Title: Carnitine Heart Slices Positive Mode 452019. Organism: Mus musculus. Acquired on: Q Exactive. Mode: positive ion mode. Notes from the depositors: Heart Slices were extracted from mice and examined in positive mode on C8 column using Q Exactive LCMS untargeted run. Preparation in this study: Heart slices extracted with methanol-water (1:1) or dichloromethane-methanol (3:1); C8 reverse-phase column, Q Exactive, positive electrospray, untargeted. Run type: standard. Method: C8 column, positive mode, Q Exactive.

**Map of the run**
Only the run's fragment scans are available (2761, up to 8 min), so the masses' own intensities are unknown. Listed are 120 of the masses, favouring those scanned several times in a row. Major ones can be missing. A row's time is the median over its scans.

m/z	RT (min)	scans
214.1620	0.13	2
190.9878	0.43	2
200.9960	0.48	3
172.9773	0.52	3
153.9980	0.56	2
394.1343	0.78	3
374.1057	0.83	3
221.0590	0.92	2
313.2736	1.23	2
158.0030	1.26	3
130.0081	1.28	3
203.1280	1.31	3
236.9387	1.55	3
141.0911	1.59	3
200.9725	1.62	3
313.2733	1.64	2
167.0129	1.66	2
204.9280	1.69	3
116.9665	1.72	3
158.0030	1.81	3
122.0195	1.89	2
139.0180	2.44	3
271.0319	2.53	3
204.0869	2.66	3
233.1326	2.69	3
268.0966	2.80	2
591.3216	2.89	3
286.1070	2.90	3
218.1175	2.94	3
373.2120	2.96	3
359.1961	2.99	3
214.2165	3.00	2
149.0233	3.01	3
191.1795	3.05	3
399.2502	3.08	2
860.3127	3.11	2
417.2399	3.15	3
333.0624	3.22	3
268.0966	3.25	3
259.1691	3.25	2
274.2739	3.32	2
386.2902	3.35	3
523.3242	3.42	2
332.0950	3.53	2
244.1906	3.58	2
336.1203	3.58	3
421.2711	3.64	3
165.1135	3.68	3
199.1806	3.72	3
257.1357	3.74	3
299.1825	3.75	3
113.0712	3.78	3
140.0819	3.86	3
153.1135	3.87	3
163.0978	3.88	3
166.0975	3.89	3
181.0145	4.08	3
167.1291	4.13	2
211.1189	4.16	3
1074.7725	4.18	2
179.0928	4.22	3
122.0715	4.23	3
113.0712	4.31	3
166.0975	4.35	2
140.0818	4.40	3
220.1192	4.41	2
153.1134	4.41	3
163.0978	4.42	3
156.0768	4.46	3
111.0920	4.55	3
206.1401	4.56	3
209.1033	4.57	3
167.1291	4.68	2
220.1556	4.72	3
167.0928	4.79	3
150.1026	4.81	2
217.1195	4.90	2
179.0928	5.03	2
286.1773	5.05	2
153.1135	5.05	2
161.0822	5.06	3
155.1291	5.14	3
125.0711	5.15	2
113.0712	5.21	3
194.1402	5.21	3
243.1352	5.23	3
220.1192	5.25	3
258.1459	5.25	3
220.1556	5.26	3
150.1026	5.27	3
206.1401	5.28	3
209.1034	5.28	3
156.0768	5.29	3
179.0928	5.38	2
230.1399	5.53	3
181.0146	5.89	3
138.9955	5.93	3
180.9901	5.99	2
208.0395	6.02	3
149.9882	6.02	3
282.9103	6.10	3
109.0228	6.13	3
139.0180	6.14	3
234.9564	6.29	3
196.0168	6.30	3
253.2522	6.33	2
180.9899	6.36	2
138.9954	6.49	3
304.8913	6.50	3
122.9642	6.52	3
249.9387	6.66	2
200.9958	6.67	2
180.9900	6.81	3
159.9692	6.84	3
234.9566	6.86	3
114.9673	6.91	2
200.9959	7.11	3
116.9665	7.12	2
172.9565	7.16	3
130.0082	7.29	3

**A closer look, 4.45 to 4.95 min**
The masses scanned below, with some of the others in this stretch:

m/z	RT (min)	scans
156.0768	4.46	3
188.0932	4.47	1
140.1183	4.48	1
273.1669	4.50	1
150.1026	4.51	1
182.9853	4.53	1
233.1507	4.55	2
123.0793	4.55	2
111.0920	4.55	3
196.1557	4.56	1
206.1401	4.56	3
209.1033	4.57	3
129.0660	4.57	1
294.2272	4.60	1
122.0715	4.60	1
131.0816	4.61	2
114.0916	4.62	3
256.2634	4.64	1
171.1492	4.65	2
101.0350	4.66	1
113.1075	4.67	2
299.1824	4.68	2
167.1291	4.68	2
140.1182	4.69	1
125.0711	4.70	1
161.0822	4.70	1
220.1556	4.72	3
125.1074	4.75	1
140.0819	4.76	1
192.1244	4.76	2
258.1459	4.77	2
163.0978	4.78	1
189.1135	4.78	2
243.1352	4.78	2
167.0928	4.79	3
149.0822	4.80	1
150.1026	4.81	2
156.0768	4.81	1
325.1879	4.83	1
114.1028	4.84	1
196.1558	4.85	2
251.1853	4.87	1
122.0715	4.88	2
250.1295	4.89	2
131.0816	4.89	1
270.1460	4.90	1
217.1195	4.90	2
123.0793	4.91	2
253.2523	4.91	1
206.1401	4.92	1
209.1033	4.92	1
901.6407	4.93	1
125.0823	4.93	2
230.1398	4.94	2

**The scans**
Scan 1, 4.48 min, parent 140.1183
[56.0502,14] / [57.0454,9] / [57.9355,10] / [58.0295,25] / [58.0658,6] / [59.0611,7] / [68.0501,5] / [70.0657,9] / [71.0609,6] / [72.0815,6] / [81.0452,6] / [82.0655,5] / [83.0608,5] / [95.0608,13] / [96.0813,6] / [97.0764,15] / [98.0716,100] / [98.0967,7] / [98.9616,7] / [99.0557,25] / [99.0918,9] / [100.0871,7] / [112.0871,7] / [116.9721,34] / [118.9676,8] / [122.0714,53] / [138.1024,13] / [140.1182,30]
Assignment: Likely formula C7H13N3 ([M+H]+, ion C7H14N3+).

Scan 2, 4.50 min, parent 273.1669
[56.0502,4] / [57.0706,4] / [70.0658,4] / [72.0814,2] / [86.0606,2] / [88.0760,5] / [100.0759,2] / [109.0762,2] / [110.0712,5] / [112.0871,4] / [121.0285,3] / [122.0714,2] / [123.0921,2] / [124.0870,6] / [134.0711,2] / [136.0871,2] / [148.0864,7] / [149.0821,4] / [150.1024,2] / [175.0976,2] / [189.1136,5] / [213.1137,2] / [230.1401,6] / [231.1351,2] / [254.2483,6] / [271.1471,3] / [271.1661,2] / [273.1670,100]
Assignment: Fragments with one fitting formula: 150.1024 C8H12N3+, 149.0821 C7H9N4+, 136.0871 C7H10N3+, 134.0711 C7H8N3+, 124.0870 C6H10N3+, 122.0714 C6H8N3+, 112.0871 C5H10N3+, 110.0712 C5H8N3+, 109.0762 C6H9N2+, 100.0759 C5H10NO+. No formula scored well. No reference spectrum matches.

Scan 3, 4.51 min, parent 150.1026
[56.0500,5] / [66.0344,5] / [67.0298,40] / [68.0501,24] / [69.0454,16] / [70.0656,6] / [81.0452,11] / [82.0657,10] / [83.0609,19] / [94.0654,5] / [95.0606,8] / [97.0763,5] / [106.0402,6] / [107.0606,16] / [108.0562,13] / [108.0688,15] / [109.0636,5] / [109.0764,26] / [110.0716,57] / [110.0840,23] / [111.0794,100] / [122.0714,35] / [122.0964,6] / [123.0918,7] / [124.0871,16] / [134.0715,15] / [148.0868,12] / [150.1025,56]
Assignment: Likely formula C8H11N3 ([M+H]+, ion C8H12N3+).
Fragment ions: 56.0500 = C3H6N+ loss of C5H6N2 | 66.0344 = C4H4N+ loss of C4H8N2 | 67.0298 = C3H3N2+ loss of C5H9N | 68.0501 = C4H6N+ loss of C4H6N2 | 69.0454 = C3H5N2+ loss of C5H7N | 70.0656 = C4H8N+ loss of C4H4N2 | 81.0452 = C4H5N2+ loss of C4H7N | 82.0657 = C5H8N+ loss of C3H4N2 | 83.0609 = C4H7N2+ loss of C4H5N | 94.0654 = C6H8N+ loss of C2H4N2 | 95.0606 = C5H7N2+ loss of C3H5N | 97.0763 = C5H9N2+ loss of C3H3N | 106.0402 = C5H4N3+ loss of C3H8 | 107.0606 = C6H7N2+ loss of C2H5N | 108.0562 = C5H6N3+ loss of C3H6 | 108.0688 = C6H8N2+• | 109.0764 = C6H9N2+ loss of C2H3N | 110.0716 = C5H8N3+ loss of C3H4 | 122.0714 = C6H8N3+ loss of C2H4 | 123.0918 = C7H11N2+ loss of HCN | 124.0871 = C6H10N3+ loss of C2H2 | 134.0715 = C7H8N3+ loss of CH4 | 150.1025 = C8H12N3+ precursor

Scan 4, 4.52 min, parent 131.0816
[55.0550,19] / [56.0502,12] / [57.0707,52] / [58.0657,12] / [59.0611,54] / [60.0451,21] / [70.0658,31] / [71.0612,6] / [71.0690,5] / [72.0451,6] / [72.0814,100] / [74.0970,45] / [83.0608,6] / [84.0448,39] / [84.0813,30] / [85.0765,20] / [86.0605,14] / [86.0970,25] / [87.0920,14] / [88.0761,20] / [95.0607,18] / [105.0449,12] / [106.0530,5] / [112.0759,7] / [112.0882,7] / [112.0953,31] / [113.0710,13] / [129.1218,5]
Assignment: Likely formula C5H10N2O2 ([M+H]+, ion C5H11N2O2+).
Fragment ions: 55.0550 = C4H7+ loss of CH4N2O2 | 56.0502 = C3H6N+ loss of C2H5NO2 | 57.0707 = C4H9+ loss of CH2N2O2 | 58.0657 = C3H8N+ loss of C2H3NO2 | 59.0611 = C2H7N2+ loss of C3H4O2 | 60.0451 = C2H6NO+ loss of C3H5NO | 70.0658 = C4H8N+ loss of CH3NO2 | 71.0612 = C3H7N2+ loss of C2H4O2 | 72.0451 = C3H6NO+ loss of C2H5NO | 72.0814 = C4H10N+ loss of CHNO2 | 83.0608 = C4H7N2+ loss of CH4O2 | 84.0448 = C4H6NO+ loss of CH5NO | 85.0765 = C4H9N2+ loss of CH2O2 | 86.0605 = C4H8NO+ loss of CH3NO | 87.0920 = C4H11N2+ loss of CO2 | 88.0761 = C4H10NO+ loss of HNCO | 95.0607 = C5H7N2+ loss of 2 H2O | 113.0710 = C5H9N2O+ loss of H2O

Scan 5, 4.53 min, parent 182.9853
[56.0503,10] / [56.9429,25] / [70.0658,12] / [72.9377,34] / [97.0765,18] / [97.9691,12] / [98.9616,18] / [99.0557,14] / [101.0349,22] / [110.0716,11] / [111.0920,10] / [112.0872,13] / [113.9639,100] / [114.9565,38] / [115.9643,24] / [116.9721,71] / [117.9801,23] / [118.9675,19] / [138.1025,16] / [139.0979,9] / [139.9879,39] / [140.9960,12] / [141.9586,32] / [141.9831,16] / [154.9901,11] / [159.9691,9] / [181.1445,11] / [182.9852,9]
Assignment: Precursor loses CO to 154.9901. No formula scored well. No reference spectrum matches.

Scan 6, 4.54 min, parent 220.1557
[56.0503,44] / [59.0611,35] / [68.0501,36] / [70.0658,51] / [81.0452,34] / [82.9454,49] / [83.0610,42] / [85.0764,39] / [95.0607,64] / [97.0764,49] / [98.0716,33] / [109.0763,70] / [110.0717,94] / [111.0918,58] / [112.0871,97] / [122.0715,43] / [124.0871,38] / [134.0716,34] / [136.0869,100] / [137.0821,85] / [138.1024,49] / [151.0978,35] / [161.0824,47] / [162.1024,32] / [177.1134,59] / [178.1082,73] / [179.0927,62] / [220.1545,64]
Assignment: Tentative composition C11H18N5+.
Fragment ions: 56.0503 = C3H6N+ loss of C8H12N4 | 59.0611 = C2H7N2+ loss of C9H11N3 | 68.0501 = C4H6N+ loss of C7H12N4 | 70.0658 = C4H8N+ loss of C7H10N4 | 81.0452 = C4H5N2+ loss of C7H13N3 | 83.0610 = C4H7N2+ loss of C7H11N3 | 85.0764 = C4H9N2+ loss of C7H9N3 | 95.0607 = C5H7N2+ loss of C6H11N3 | 97.0764 = C5H9N2+ loss of C6H9N3 | 98.0716 = C4H8N3+ loss of C7H10N2 | 109.0763 = C6H9N2+ loss of C5H9N3 | 110.0717 = C5H8N3+ loss of C6H10N2 | 111.0918 = C6H11N2+ loss of C5H7N3 | 112.0871 = C5H10N3+ loss of C6H8N2 | 122.0715 = C6H8N3+ loss of C5H10N2 | 124.0871 = C6H10N3+ loss of C5H8N2 | 134.0716 = C7H8N3+ loss of C4H10N2 | 136.0869 = C7H10N3+ loss of C4H8N2 | 137.0821 = C6H9N4+ loss of C5H9N | 138.1024 = C7H12N3+ loss of C4H6N2 | 151.0978 = C7H11N4+ loss of C4H7N | 161.0824 = C8H9N4+ loss of C3H9N | 162.1024 = C9H12N3+ loss of C2H6N2 | 178.1082 = C8H12N5+ loss of C3H6 | 220.1545 = C11H18N5+ precursor

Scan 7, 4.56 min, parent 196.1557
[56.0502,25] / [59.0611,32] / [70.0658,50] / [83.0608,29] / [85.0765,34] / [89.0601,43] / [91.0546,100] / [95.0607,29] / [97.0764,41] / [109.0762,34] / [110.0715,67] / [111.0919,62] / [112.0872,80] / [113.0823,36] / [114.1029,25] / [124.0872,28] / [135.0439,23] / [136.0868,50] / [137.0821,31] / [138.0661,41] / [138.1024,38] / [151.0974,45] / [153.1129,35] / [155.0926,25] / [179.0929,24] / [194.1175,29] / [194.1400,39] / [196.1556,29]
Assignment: Tentative composition C9H18N5+. This scan alone may not settle the call.
Fragment ions: 56.0502 = C3H6N+ loss of C6H12N4 | 59.0611 = C2H7N2+ loss of C7H11N3 | 70.0658 = C4H8N+ loss of C5H10N4 | 83.0608 = C4H7N2+ loss of C5H11N3 | 85.0765 = C4H9N2+ loss of C5H9N3 | 95.0607 = C5H7N2+ loss of C4H11N3 | 97.0764 = C5H9N2+ loss of C4H9N3 | 109.0762 = C6H9N2+ loss of C3H9N3 | 110.0715 = C5H8N3+ loss of C4H10N2 | 111.0919 = C6H11N2+ loss of C3H7N3 | 112.0872 = C5H10N3+ loss of C4H8N2 | 113.0823 = C4H9N4+ loss of C5H9N | 114.1029 = C5H12N3+ loss of C4H6N2 | 124.0872 = C6H10N3+ loss of C3H8N2 | 136.0868 = C7H10N3+ loss of C2H8N2 | 137.0821 = C6H9N4+ loss of C3H9N | 138.1024 = C7H12N3+ loss of C2H6N2 | 151.0974 = C7H11N4+ loss of C2H7N | 153.1129 = C7H13N4+ loss of C2H5N | 196.1556 = C9H18N5+ precursor

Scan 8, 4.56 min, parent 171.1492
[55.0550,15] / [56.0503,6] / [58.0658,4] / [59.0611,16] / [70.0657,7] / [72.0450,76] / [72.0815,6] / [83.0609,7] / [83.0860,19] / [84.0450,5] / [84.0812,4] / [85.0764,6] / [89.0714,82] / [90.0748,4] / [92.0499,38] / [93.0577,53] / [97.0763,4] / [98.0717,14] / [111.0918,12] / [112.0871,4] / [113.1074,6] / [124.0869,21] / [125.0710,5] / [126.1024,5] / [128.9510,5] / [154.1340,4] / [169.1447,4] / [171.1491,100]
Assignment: Likely formula C9H18N2O ([M+H]+, ion C9H19N2O+).
Ranked candidates for C9H18N2O [M+H]+: 3-Cyclohexyl-1,1-dimethylurea, CN(C)C(=O)NC1CCCCC1: 35% | not listed: 65%
Fragment ions: 55.0550 = C4H7+ loss of C5H12N2O | 56.0503 = C3H6N+ loss of C6H13NO | 58.0658 = C3H8N+ loss of C6H11NO | 59.0611 = C2H7N2+ loss of C7H12O | 70.0657 = C4H8N+ loss of C5H11NO | 72.0450 = C3H6NO+ loss of C6H13N | 72.0815 = C4H10N+ loss of C5H9NO | 83.0609 = C4H7N2+ loss of C5H12O | 83.0860 = C6H11+ loss of C3H8N2O | 84.0450 = C4H6NO+ loss of C5H13N | 84.0812 = C5H10N+ loss of C4H9NO | 85.0764 = C4H9N2+ loss of C5H10O | 89.0714 = C3H9N2O+ loss of C6H10 | 92.0499 = C6H6N+ | 93.0577 = C6H7N+• | 97.0763 = C5H9N2+ loss of C4H10O | 111.0918 = C6H11N2+ loss of C3H8O | 113.1074 = C6H13N2+ loss of C3H6O

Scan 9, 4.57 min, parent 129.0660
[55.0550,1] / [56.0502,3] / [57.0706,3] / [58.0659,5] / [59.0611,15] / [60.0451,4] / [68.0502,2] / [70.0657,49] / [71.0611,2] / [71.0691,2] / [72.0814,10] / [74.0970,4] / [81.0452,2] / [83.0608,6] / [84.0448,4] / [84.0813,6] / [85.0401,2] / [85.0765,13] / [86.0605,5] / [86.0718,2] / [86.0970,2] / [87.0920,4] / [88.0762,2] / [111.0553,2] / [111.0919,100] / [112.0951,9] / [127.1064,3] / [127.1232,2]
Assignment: Tentative composition C5H9N2O2+. Much of the strong signal is not assigned to this ion.

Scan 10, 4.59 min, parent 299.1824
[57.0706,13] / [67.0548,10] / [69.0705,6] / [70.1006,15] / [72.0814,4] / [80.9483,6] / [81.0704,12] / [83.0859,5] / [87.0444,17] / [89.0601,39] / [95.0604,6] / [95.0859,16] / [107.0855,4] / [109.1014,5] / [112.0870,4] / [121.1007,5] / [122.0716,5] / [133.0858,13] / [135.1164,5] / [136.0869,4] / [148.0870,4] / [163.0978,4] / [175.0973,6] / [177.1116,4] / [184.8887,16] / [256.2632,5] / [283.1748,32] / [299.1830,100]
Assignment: Tentative composition C14H28NaO5+.
Ranked candidates for C14H28O5 [M+Na]+: 2,3,14-trihydroxytetradecanoic acid, O=C(O)C(O)C(O)CCCCCCCCCCCO: 19% | not listed: 81%
Fragment ions: 57.0706 = C4H9+ | 67.0548 = C5H7+ | 69.0705 = C5H9+ | 81.0704 = C6H9+ | 83.0859 = C6H11+ | 87.0444 = C4H7O2+ | 89.0601 = C4H9O2+ | 95.0859 = C7H11+ | 107.0855 = C8H11+ | 109.1014 = C8H13+ | 121.1007 = C9H13+ | 133.0858 = C6H13O3+ loss of C8H15NaO2 | 135.1164 = C10H15+ | 175.0973 = C8H15O4+ loss of C6H13NaO | 177.1116 = C8H17O4+ loss of C6H11NaO | 299.1830 = C14H28NaO5+ precursor

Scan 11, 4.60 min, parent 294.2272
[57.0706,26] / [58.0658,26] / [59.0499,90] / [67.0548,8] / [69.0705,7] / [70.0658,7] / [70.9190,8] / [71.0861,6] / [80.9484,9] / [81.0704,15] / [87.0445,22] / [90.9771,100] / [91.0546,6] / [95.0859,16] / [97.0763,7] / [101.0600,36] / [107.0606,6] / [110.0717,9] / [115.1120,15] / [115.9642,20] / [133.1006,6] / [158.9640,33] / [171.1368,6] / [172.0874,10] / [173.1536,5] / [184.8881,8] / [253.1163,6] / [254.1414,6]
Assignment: Tentative composition C14H32NO5+.
Fragment ions: 57.0706 = C4H9+ | 59.0499 = C3H7O+ | 67.0548 = C5H7+ | 69.0705 = C5H9+ | 71.0861 = C5H11+ | 81.0704 = C6H9+ | 87.0445 = C4H7O2+ | 91.0546 = C7H7+ | 95.0859 = C7H11+ | 101.0600 = C5H9O2+ | 115.1120 = C7H15O+ loss of C7H17NO4 | 133.1006 = C10H13+ | 173.1536 = C10H21O2+ loss of C4H11NO3

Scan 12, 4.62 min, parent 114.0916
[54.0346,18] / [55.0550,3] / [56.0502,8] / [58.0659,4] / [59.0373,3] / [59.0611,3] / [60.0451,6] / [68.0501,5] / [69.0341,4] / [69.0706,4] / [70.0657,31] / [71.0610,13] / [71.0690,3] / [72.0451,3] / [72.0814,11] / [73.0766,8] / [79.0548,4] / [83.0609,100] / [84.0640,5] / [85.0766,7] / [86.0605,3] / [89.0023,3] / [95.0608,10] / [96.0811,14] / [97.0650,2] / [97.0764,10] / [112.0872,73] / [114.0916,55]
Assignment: Likely formula C6H11NO ([M+H]+, ion C6H12NO+). Much of the strong signal is not assigned to this ion.

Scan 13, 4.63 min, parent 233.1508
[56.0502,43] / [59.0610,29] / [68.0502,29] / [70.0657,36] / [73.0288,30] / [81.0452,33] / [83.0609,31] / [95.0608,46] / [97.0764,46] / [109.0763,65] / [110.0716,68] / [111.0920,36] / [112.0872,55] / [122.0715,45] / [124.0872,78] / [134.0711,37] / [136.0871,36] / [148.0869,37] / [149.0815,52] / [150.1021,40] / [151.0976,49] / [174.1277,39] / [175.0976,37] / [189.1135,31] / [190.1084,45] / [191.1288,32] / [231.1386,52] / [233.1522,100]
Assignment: Tentative composition C11H17N6+. This ion alone may not settle the call.
Fragment ions: 56.0502 = C3H6N+ loss of C8H11N5 | 59.0610 = C2H7N2+ loss of C9H10N4 | 68.0502 = C4H6N+ loss of C7H11N5 | 70.0657 = C4H8N+ loss of C7H9N5 | 81.0452 = C4H5N2+ loss of C7H12N4 | 83.0609 = C4H7N2+ loss of C7H10N4 | 95.0608 = C5H7N2+ loss of C6H10N4 | 97.0764 = C5H9N2+ loss of C6H8N4 | 109.0763 = C6H9N2+ loss of C5H8N4 | 110.0716 = C5H8N3+ loss of C6H9N3 | 111.0920 = C6H11N2+ loss of C5H6N4 | 112.0872 = C5H10N3+ loss of C6H7N3 | 122.0715 = C6H8N3+ loss of C5H9N3 | 124.0872 = C6H10N3+ loss of C5H7N3 | 134.0711 = C7H8N3+ loss of C4H9N3 | 136.0871 = C7H10N3+ loss of C4H7N3 | 148.0869 = C8H10N3+ loss of C3H7N3 | 149.0815 = C7H9N4+ loss of C4H8N2 | 150.1021 = C8H12N3+ loss of C3H5N3 | 151.0976 = C7H11N4+ loss of C4H6N2 | 175.0976 = C9H11N4+ loss of C2H6N2 | 189.1135 = C10H13N4+ loss of CH4N2 | 190.1084 = C9H12N5+ loss of C2H5N | 191.1288 = C10H15N4+ loss of CH2N2 | 233.1522 = C11H17N6+ precursor

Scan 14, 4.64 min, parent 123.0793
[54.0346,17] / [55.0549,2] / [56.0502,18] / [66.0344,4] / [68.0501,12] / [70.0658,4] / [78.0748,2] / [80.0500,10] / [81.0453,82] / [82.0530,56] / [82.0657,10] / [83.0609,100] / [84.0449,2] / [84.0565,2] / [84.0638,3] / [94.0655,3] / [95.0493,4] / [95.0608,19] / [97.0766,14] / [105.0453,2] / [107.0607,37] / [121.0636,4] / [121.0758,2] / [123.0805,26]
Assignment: Fragments with one fitting formula: 107.0607 C6H7N2+, 95.0608 C5H7N2+, 83.0609 C4H7N2+, 82.0657 C5H8N+, 81.0453 C4H5N2+, 80.0500 C5H6N+. No formula scored well. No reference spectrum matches.

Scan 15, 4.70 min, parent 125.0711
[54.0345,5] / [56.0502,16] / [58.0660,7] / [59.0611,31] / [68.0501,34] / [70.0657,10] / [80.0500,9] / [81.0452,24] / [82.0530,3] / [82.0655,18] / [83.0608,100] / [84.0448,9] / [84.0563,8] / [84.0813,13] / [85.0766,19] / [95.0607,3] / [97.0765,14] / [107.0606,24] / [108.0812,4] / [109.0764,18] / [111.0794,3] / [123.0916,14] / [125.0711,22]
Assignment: Ion formula C6H9N2O+; adduct and structure open.
Fragment ions: 54.0345 = C3H4N+ loss of C3H5NO | 56.0502 = C3H6N+ loss of C3H3NO | 58.0660 = C3H8N+ loss of C3HNO | 59.0611 = C2H7N2+ loss of C4H2O | 68.0501 = C4H6N+ loss of C2H3NO | 70.0657 = C4H8N+ loss of C2HNO | 80.0500 = C5H6N+ loss of CH3NO | 81.0452 = C4H5N2+ loss of C2H4O | 82.0655 = C5H8N+ loss of HNCO | 83.0608 = C4H7N2+ loss of C2H2O | 84.0448 = C4H6NO+ loss of C2H3N | 97.0765 = C5H9N2+ loss of CO | 107.0606 = C6H7N2+ loss of H2O | 125.0711 = C6H9N2O+ precursor

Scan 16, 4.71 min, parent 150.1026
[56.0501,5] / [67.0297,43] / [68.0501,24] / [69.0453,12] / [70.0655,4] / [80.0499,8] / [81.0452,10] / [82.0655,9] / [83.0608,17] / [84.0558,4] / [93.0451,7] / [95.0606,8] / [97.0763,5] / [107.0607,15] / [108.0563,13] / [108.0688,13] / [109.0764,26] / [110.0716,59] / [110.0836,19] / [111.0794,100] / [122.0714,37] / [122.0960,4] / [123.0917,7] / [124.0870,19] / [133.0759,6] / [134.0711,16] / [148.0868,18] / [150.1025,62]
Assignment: Ion formula C8H12N3+; adduct and structure open.
Fragment ions: 56.0501 = C3H6N+ loss of C5H6N2 | 67.0297 = C3H3N2+ loss of C5H9N | 68.0501 = C4H6N+ loss of C4H6N2 | 69.0453 = C3H5N2+ loss of C5H7N | 70.0655 = C4H8N+ loss of C4H4N2 | 80.0499 = C5H6N+ loss of C3H6N2 | 81.0452 = C4H5N2+ loss of C4H7N | 82.0655 = C5H8N+ loss of C3H4N2 | 83.0608 = C4H7N2+ loss of C4H5N | 84.0558 = C3H6N3+ loss of C5H6 | 93.0451 = C5H5N2+ loss of C3H7N | 95.0606 = C5H7N2+ loss of C3H5N | 97.0763 = C5H9N2+ loss of C3H3N | 107.0607 = C6H7N2+ loss of C2H5N | 108.0563 = C5H6N3+ loss of C3H6 | 108.0688 = C6H8N2+• | 109.0764 = C6H9N2+ loss of C2H3N | 110.0716 = C5H8N3+ loss of C3H4 | 122.0714 = C6H8N3+ loss of C2H4 | 123.0917 = C7H11N2+ loss of HCN | 124.0870 = C6H10N3+ loss of C2H2 | 133.0759 = C8H9N2+ loss of NH3 | 134.0711 = C7H8N3+ loss of CH4 | 150.1025 = C8H12N3+ precursor

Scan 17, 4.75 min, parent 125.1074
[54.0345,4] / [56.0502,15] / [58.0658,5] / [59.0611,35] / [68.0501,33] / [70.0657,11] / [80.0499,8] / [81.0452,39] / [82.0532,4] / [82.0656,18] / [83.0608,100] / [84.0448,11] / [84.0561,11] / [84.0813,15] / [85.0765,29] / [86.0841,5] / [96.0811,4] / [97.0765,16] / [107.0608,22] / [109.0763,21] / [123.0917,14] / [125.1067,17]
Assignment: Ion formula C7H13N2+; adduct and structure open.
Fragment ions: 54.0345 = C3H4N+ loss of C4H9N | 56.0502 = C3H6N+ loss of C4H7N | 58.0658 = C3H8N+ loss of C4H5N | 59.0611 = C2H7N2+ loss of C5H6 | 68.0501 = C4H6N+ loss of C3H7N | 70.0657 = C4H8N+ loss of C3H5N | 80.0499 = C5H6N+ loss of C2H7N | 81.0452 = C4H5N2+ loss of C3H8 | 82.0656 = C5H8N+ loss of C2H5N | 83.0608 = C4H7N2+ loss of C3H6 | 84.0813 = C5H10N+ loss of C2H3N | 85.0765 = C4H9N2+ loss of C3H4 | 97.0765 = C5H9N2+ loss of C2H4 | 109.0763 = C6H9N2+ loss of CH4 | 125.1067 = C7H13N2+ precursor

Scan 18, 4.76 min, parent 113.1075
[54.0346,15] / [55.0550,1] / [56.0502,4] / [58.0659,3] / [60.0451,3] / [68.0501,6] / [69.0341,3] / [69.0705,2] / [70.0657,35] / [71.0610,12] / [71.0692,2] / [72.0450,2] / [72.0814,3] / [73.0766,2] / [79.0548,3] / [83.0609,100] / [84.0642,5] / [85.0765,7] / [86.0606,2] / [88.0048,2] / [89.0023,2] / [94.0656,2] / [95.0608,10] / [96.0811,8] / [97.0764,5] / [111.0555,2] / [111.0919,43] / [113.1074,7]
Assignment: Likely formula C6H12N2 ([M+H]+, ion C6H13N2+).
Fragment ions: 54.0346 = C3H4N+ loss of C3H9N | 68.0501 = C4H6N+ loss of C2H7N | 70.0657 = C4H8N+ loss of C2H5N | 71.0610 = C3H7N2+ loss of C3H6 | 83.0609 = C4H7N2+ loss of C2H6 | 85.0765 = C4H9N2+ loss of C2H4 | 96.0811 = C6H10N+ loss of NH3 | 97.0764 = C5H9N2+ loss of CH4 | 113.1074 = C6H13N2+ precursor

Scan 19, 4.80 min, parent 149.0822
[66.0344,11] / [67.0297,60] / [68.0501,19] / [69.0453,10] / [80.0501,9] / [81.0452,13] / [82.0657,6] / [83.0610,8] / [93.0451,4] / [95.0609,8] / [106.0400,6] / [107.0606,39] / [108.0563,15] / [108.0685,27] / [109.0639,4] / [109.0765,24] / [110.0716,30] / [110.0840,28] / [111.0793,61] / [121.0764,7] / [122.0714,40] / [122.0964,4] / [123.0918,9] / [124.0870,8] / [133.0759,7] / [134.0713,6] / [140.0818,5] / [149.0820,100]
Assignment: Likely formula C7H8N4 ([M+H]+, ion C7H9N4+).
Fragment ions: 66.0344 = C4H4N+ loss of C3H5N3 | 67.0297 = C3H3N2+ loss of C4H6N2 | 68.0501 = C4H6N+ loss of C3H3N3 | 69.0453 = C3H5N2+ loss of C4H4N2 | 80.0501 = C5H6N+ loss of C2H3N3 | 81.0452 = C4H5N2+ loss of C3H4N2 | 82.0657 = C5H8N+ loss of C2HN3 | 83.0610 = C4H7N2+ loss of C3H2N2 | 93.0451 = C5H5N2+ loss of C2H4N2 | 95.0609 = C5H7N2+ loss of C2H2N2 | 106.0400 = C5H4N3+ loss of C2H5N | 107.0606 = C6H7N2+ loss of CH2N2 | 108.0563 = C5H6N3+ loss of C2H3N | 108.0685 = C6H8N2+• | 109.0765 = C6H9N2+ loss of CN2 | 110.0716 = C5H8N3+ loss of C2HN | 122.0714 = C6H8N3+ loss of HCN | 149.0820 = C7H9N4+ precursor

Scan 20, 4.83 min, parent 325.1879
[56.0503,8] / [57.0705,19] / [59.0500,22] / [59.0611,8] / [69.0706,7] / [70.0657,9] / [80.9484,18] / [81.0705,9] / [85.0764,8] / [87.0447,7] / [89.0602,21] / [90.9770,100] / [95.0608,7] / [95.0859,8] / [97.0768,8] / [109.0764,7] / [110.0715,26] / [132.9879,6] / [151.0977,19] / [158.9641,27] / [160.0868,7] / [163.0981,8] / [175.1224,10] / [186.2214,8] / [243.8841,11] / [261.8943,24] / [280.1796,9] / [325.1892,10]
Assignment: Fragments with one fitting formula: 163.0981 C8H11N4+, 160.0868 C9H10N3+, 151.0977 C7H11N4+, 110.0715 C5H8N3+, 109.0764 C6H9N2+, 95.0859 C7H11+, 95.0608 C5H7N2+, 89.0602 C4H9O2+, 87.0447 C4H7O2+, 85.0764 C4H9N2+, 81.0705 C6H9+, 70.0657 C4H8N+. No formula scored well. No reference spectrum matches.

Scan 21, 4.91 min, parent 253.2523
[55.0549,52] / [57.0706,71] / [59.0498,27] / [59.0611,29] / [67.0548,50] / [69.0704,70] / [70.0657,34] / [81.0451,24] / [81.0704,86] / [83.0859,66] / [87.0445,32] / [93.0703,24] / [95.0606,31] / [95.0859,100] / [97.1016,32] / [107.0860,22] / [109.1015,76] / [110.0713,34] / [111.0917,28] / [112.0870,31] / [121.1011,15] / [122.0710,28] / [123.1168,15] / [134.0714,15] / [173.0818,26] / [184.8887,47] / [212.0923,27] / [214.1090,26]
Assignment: Fragments with one fitting formula: 123.1168 C9H15+, 109.1015 C8H13+, 97.1016 C7H13+, 95.0859 C7H11+, 83.0859 C6H11+, 81.0704 C6H9+, 69.0704 C5H9+, 67.0548 C5H7+. No formula scored well. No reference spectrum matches.

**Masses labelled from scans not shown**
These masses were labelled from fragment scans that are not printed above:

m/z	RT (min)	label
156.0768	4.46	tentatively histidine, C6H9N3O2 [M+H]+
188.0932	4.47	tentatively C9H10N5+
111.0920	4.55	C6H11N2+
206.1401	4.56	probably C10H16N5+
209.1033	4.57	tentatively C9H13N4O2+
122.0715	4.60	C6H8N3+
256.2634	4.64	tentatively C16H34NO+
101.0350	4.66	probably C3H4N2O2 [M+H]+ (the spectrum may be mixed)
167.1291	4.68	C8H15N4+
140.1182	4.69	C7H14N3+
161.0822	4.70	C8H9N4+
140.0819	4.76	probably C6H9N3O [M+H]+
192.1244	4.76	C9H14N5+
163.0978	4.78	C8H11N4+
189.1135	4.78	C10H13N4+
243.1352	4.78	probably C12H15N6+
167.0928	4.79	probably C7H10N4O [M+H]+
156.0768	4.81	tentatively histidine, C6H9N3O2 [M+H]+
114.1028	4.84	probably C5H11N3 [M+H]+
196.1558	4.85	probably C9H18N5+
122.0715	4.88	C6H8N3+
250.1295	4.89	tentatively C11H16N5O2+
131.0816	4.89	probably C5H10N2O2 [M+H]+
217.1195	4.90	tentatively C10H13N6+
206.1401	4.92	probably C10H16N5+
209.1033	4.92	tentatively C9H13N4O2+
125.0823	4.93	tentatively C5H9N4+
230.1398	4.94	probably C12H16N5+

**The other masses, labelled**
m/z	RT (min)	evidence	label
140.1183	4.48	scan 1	probably C7H13N3 [M+H]+
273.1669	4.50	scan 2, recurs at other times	unknown (perhaps background, or a peak's tail)
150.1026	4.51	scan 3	probably C8H11N3 [M+H]+
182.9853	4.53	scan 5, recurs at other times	unknown (perhaps background, or a peak's tail)
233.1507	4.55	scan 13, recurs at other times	tentatively C11H17N6+ (perhaps background, or a peak's tail)
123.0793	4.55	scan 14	unknown
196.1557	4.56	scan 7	tentatively C9H18N5+
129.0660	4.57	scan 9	tentatively C5H9N2O2+ (the spectrum may be mixed)
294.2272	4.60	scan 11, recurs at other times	tentatively C14H32NO5+ (perhaps background, or a peak's tail)
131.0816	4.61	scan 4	probably C5H10N2O2 [M+H]+
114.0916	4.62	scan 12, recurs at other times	probably C6H11NO [M+H]+ (the spectrum may be mixed) (perhaps background, or a peak's tail)
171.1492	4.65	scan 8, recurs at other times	probably C9H18N2O [M+H]+ (perhaps background, or a peak's tail)
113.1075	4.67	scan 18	probably C6H12N2 [M+H]+
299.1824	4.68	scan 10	tentatively C14H28NaO5+
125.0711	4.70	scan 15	C6H9N2O+
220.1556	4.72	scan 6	tentatively C11H18N5+
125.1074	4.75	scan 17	C7H13N2+
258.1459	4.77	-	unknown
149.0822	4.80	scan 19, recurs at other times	probably C7H8N4 [M+H]+ (perhaps background, or a peak's tail)
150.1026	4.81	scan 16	C8H12N3+
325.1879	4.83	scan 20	unknown
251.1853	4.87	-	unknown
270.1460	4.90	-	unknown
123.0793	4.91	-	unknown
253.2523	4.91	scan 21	unknown
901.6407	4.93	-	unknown